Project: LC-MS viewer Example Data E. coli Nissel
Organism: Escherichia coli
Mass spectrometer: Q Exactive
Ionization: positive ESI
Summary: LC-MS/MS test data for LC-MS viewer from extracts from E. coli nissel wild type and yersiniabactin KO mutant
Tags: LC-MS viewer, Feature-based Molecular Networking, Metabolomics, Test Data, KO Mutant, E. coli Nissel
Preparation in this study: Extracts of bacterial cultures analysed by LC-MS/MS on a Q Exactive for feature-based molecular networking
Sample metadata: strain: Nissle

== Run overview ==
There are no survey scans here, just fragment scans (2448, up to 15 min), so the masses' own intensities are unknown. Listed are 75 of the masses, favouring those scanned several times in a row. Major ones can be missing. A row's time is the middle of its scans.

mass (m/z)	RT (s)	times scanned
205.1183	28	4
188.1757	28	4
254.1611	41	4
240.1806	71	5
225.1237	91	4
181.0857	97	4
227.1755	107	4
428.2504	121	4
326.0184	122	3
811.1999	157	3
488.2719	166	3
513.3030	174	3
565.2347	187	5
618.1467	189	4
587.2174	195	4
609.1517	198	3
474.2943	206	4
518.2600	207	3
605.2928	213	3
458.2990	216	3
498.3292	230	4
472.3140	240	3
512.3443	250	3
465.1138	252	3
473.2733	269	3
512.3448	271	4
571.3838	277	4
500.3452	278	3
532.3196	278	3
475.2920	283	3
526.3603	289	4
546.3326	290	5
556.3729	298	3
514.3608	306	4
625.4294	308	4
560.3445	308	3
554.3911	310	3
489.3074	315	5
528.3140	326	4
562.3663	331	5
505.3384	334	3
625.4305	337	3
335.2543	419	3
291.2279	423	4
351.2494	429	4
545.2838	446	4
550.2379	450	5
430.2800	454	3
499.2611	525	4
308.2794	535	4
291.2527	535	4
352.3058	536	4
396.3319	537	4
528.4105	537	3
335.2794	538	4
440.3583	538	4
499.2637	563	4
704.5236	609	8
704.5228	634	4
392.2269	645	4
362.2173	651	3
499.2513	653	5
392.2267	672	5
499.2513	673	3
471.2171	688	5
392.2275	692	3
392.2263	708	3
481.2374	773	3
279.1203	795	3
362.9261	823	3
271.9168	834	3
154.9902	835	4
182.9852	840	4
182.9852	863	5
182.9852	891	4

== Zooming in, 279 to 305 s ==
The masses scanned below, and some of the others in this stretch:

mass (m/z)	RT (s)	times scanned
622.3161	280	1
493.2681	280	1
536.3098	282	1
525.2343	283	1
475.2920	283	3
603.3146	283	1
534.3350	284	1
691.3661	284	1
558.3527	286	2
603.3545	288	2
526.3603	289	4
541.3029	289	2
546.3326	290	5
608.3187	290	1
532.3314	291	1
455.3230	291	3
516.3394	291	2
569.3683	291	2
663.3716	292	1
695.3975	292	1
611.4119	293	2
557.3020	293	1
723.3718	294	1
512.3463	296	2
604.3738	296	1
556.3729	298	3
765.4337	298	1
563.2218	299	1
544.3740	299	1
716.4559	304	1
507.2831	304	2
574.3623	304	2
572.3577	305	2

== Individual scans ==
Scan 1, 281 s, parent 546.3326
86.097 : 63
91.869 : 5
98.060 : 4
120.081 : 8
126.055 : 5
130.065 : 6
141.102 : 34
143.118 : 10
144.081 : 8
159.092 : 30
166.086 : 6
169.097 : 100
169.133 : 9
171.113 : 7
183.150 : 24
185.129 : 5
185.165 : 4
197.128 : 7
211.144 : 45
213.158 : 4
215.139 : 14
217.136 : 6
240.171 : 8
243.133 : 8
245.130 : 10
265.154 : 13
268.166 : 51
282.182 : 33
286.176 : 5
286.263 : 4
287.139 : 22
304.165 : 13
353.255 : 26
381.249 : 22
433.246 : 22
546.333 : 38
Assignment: By mass alone: 159.092 C10H11N2+, 144.081 C10H10N+, 143.118 C7H15N2O+, 141.102 C7H13N2O+, 130.065 C9H8N+, 120.081 C8H10N+, 86.097 C5H12N+. Commonly read as 159.092 (tryptophan immonium), 86.097 (leucine or isoleucine immonium), though other structures fit.

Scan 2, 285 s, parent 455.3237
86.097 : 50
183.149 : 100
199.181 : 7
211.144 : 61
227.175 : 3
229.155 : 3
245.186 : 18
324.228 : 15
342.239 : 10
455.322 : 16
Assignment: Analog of diprotin A (CCC(C)C(N)C(=O)N1CCCC1C(=O)NC(C(=O)O)C(C)CC); mass difference +113.0841, +C6H11NO. That gives C23H42N4O5 ([M+H]+). The formula is firmer than the structure.
Peaks:
- 86.097 C5H12N+
- 183.149 C10H19N2O+
- 199.181 C11H23N2O+
- 211.144 C11H19N2O2+
- 229.155 C11H21N2O3+
- 245.186 C12H25N2O3+
- 324.228 C17H30N3O3+
- 342.239 C17H32N3O4+
- 455.322 precursor

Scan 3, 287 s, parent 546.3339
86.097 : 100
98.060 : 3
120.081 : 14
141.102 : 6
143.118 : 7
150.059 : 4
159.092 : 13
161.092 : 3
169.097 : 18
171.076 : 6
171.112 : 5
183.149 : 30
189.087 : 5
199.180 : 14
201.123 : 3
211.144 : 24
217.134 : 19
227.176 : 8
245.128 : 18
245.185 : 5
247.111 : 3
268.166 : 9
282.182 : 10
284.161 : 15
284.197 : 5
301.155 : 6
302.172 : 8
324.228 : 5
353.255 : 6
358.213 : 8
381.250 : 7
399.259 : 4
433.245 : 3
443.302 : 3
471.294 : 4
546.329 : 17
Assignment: By mass alone: 171.076 C7H11N2O3+, 159.092 C10H11N2+, 141.102 C7H13N2O+, 120.081 C8H10N+, 86.097 C5H12N+. Commonly read as 86.097 (leucine or isoleucine immonium), though other structures fit. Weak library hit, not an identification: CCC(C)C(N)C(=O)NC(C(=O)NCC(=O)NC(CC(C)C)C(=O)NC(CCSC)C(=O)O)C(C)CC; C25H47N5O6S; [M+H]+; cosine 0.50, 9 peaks.

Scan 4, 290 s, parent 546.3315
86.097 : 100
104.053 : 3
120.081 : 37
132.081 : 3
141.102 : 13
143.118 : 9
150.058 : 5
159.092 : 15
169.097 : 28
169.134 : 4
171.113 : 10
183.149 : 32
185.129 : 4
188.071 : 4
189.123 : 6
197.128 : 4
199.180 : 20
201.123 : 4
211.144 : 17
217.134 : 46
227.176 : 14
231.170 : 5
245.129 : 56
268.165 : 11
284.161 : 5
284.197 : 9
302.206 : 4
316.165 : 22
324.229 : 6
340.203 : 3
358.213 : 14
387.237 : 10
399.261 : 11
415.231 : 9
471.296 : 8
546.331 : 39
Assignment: Tentative composition C28H44N5O6+. This scan alone may not settle the call. Estimated probability 0.71.
Peaks:
- 86.097 C5H12N+
- 120.081 C8H10N+
- 141.102 C7H13N2O+
- 143.118 C7H15N2O+
- 159.092 C10H11N2+
- 169.097 C8H13N2O2+
- 171.113 C8H15N2O2+
- 183.149 C10H19N2O+
- 185.129 C9H17N2O2+
- 189.123 C8H17N2O3+
- 199.180 C11H23N2O+
- 211.144 C11H19N2O2+
- 217.134 C13H17N2O+
- 227.176 C12H23N2O2+
- 231.170 C11H23N2O3+
- 245.129 C14H17N2O2+
- 268.165 C13H22N3O3+
- 284.161 C13H22N3O4+
- 284.197 C14H26N3O3+
- 316.165 C17H22N3O3+
- 358.213 C20H28N3O3+
- 399.261 C19H35N4O5+
- 471.296 C26H39N4O4+ (C2H5NO2 lost)
- 546.331 precursor

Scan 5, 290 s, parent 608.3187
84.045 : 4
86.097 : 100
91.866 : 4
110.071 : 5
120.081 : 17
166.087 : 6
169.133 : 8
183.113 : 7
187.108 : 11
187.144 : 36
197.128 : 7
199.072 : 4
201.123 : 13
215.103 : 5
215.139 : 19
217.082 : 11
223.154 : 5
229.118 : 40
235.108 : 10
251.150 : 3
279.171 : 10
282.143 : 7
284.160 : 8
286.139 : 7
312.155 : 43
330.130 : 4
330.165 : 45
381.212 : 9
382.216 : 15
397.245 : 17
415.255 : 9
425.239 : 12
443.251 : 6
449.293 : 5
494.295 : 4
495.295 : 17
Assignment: By mass alone: 166.087 C9H12NO2+, 120.081 C8H10N+, 86.097 C5H12N+. Commonly read as 120.081 (phenylalanine immonium), 86.097 (leucine or isoleucine immonium), though other structures fit.

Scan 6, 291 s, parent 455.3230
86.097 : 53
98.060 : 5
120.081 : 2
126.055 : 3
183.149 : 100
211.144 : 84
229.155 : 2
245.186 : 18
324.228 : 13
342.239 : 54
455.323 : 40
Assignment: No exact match. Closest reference: diprotin A, CCC(C)C(N)C(=O)N1CCCC1C(=O)NC(C(=O)O)C(C)CC ([M+H]+ 342.2387), shifted by +113.0841 (+C6H11NO). Ion C23H43N4O5+, neutral C23H42N4O5. Reads as a leucine or isoleucine residue added. The link is tentative.
Peaks:
- 86.097 C5H12N+
- 98.060 C5H8NO+
- 126.055 C6H8NO2+
- 183.149 C10H19N2O+
- 211.144 C11H19N2O2+
- 229.155 C11H21N2O3+
- 245.186 C12H25N2O3+
- 324.228 C17H30N3O3+
- 342.239 C17H32N3O4+
- 455.323 precursor

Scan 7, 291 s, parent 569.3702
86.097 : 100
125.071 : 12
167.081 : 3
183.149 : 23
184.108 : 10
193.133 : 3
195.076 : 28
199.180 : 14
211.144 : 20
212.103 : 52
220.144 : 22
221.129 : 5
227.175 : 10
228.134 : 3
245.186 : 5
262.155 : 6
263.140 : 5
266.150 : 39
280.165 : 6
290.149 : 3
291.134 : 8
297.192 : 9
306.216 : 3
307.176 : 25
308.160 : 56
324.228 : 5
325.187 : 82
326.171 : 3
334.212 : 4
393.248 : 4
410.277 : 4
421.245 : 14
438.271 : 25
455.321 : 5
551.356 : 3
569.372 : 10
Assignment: By mass alone: 125.071 C6H9N2O+, 86.097 C5H12N+. Commonly read as 86.097 (leucine or isoleucine immonium), though other structures fit. Tentative formulas, best first: C32H49N4O5+, score 0.25.

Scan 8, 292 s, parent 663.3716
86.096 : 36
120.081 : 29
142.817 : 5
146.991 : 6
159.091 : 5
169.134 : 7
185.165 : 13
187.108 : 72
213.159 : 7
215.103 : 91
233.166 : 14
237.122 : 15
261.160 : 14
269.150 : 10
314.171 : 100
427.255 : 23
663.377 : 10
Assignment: By mass alone: 169.134 C9H17N2O+, 159.091 C10H11N2+, 120.081 C8H10N+, 86.096 C5H12N+. Commonly read as 120.081 (phenylalanine immonium), 86.096 (leucine or isoleucine immonium), though other structures fit.

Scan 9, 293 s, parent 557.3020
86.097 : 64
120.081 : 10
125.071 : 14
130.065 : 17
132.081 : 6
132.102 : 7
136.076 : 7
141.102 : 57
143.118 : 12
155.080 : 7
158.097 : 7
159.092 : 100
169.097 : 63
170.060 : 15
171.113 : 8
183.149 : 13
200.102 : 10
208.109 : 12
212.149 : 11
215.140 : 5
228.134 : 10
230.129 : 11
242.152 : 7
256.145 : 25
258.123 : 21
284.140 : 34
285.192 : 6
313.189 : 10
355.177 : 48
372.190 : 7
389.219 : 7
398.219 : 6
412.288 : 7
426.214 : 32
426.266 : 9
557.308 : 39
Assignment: By mass alone: 171.113 C8H15N2O2+, 159.092 C10H11N2+, 158.097 C11H12N+, 143.118 C7H15N2O+, 141.102 C7H13N2O+, 132.081 C9H10N+, 130.065 C9H8N+, 120.081 C8H10N+, 86.097 C5H12N+. Commonly read as 159.092 (tryptophan immonium), 130.065 (indole methylene), 86.097 (leucine or isoleucine immonium), though other structures fit.

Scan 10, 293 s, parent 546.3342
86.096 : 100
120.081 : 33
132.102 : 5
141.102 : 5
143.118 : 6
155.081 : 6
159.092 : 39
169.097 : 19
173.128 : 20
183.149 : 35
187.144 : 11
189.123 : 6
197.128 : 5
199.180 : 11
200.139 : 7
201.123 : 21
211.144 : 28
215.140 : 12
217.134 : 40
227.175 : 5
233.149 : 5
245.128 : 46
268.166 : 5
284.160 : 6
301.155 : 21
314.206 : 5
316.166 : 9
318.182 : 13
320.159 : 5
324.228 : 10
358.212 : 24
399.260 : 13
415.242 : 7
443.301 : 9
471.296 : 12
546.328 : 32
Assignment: By mass alone: 159.092 C10H11N2+, 143.118 C7H15N2O+, 120.081 C8H10N+, 86.096 C5H12N+. Commonly read as 159.092 (tryptophan immonium), 120.081 (phenylalanine immonium), 86.096 (leucine or isoleucine immonium), though other structures fit.

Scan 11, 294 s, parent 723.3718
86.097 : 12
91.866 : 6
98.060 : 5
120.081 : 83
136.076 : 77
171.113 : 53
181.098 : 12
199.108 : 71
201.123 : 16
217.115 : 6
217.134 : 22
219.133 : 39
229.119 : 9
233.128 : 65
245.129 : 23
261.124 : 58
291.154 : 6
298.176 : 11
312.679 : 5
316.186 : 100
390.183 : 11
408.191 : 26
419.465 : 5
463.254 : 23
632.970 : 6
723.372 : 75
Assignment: By mass alone: 171.113 C8H15N2O2+, 136.076 C8H10NO+, 120.081 C8H10N+, 86.097 C5H12N+. Commonly read as 136.076 (tyrosine immonium), 120.081 (phenylalanine immonium), though other structures fit.

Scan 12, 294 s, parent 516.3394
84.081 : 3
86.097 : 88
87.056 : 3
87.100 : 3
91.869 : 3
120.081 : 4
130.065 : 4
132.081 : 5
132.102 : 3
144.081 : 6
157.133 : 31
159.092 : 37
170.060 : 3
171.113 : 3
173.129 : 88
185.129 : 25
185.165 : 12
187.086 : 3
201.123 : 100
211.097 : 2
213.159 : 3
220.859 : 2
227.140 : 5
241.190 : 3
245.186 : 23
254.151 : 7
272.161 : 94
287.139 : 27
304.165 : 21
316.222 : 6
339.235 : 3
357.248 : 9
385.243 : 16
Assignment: Likely formula C24H45N5O7 ([M+H]+, ion C24H46N5O7+). Estimated probability 0.99. Likely class: Carboxylic acids and derivatives.
Peaks:
- 86.097 C5H12N+
- 130.065 C9H8N+
- 132.081 C9H10N+
- 144.081 C10H10N+
- 157.133 C8H17N2O+
- 159.092 C10H11N2+
- 173.129 C8H17N2O2+
- 185.129 C9H17N2O2+
- 185.165 C10H21N2O+
- 201.123 C9H17N2O3+
- 227.140 C11H19N2O3+
- 245.186 C12H25N2O3+
- 254.151 C12H20N3O3+
- 272.161 C12H22N3O4+
- 316.222 C15H30N3O4+
- 357.248 C17H33N4O4+
- 385.243 C18H33N4O5+

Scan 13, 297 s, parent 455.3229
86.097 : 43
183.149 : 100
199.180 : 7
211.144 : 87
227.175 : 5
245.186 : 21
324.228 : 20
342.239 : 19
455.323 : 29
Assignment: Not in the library, but it fragments like diprotin A (CCC(C)C(N)C(=O)N1CCCC1C(=O)NC(C(=O)O)C(C)CC) offset by +113.0841 = +C6H11NO. Ion C23H43N4O5+, neutral C23H42N4O5. The formula is firmer than the structure.
Peaks:
- 86.097 C5H12N+
- 183.149 C10H19N2O+
- 199.180 C11H23N2O+
- 211.144 C11H19N2O2+
- 245.186 C12H25N2O3+
- 324.228 C17H30N3O3+
- 342.239 C17H32N3O4+
- 455.323 precursor

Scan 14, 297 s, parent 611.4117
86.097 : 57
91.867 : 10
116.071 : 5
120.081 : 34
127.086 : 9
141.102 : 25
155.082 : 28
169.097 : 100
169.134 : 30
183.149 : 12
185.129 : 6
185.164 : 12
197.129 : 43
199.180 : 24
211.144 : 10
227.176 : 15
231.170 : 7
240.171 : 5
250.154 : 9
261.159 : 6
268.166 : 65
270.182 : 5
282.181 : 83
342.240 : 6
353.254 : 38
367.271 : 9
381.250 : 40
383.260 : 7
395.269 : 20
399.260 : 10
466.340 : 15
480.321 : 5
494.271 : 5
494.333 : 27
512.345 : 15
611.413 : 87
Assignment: Likely formula C30H54N6O7 ([M+H]+, ion C30H55N6O7+). Estimated probability 0.97.
Peaks:
- 86.097 C5H12N+
- 116.071 C5H10NO2+
- 120.081 C8H10N+
- 127.086 C6H11N2O+
- 141.102 C7H13N2O+
- 155.082 C7H11N2O2+
- 169.097 C8H13N2O2+
- 169.134 C9H17N2O+
- 183.149 C10H19N2O+
- 185.129 C9H17N2O2+
- 185.164 C10H21N2O+
- 197.129 C10H17N2O2+
- 199.180 C11H23N2O+
- 211.144 C11H19N2O2+
- 227.176 C12H23N2O2+
- 231.170 C11H23N2O3+
- 240.171 C12H22N3O2+
- 268.166 C13H22N3O3+
- 282.181 C14H24N3O3+
- 367.271 C19H35N4O3+
- 381.250 C19H33N4O4+
- 383.260 C14H35N6O6+
- 395.269 C22H37NO5+•
- 399.260 C19H35N4O5+
- 466.340 C24H44N5O4+
- 480.321 C29H42N3O3+
- 494.333 C25H44N5O5+
- 512.345 C25H46N5O6+ (C5H9NO lost)
- 611.413 precursor

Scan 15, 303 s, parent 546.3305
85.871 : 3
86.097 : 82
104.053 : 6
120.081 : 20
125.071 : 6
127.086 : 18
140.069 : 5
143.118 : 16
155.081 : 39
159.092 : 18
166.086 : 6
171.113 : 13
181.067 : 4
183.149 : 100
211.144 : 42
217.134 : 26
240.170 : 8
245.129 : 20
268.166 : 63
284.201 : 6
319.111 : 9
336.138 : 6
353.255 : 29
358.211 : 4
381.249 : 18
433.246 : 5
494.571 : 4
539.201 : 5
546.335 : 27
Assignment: By mass alone: 159.092 C10H11N2+, 143.118 C7H15N2O+, 120.081 C8H10N+, 86.097 C5H12N+. Commonly read as 159.092 (tryptophan immonium), 120.081 (phenylalanine immonium), 86.097 (leucine or isoleucine immonium), though other structures fit.

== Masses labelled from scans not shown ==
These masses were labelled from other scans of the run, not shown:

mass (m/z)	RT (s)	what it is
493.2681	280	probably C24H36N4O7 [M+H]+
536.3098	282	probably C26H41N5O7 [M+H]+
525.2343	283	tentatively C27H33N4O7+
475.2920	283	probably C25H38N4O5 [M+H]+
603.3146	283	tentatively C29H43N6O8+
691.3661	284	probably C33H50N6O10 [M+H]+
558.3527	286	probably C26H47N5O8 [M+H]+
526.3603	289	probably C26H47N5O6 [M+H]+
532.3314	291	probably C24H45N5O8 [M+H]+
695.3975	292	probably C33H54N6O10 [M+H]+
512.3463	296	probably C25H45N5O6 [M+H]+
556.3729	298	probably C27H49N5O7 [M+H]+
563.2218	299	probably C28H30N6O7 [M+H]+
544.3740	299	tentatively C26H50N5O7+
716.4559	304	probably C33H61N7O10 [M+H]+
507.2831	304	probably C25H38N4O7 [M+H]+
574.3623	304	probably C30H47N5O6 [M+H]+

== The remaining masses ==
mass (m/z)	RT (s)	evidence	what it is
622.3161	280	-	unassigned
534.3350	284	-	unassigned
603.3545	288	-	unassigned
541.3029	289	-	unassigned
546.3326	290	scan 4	tentatively C28H44N5O6+
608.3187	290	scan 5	unassigned
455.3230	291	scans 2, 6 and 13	probably C23H42N4O5 [M+H]+
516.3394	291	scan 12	probably C24H45N5O7 [M+H]+
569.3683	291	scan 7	unassigned
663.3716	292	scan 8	unassigned
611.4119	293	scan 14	probably C30H54N6O7 [M+H]+
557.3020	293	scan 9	unassigned
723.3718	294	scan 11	unassigned
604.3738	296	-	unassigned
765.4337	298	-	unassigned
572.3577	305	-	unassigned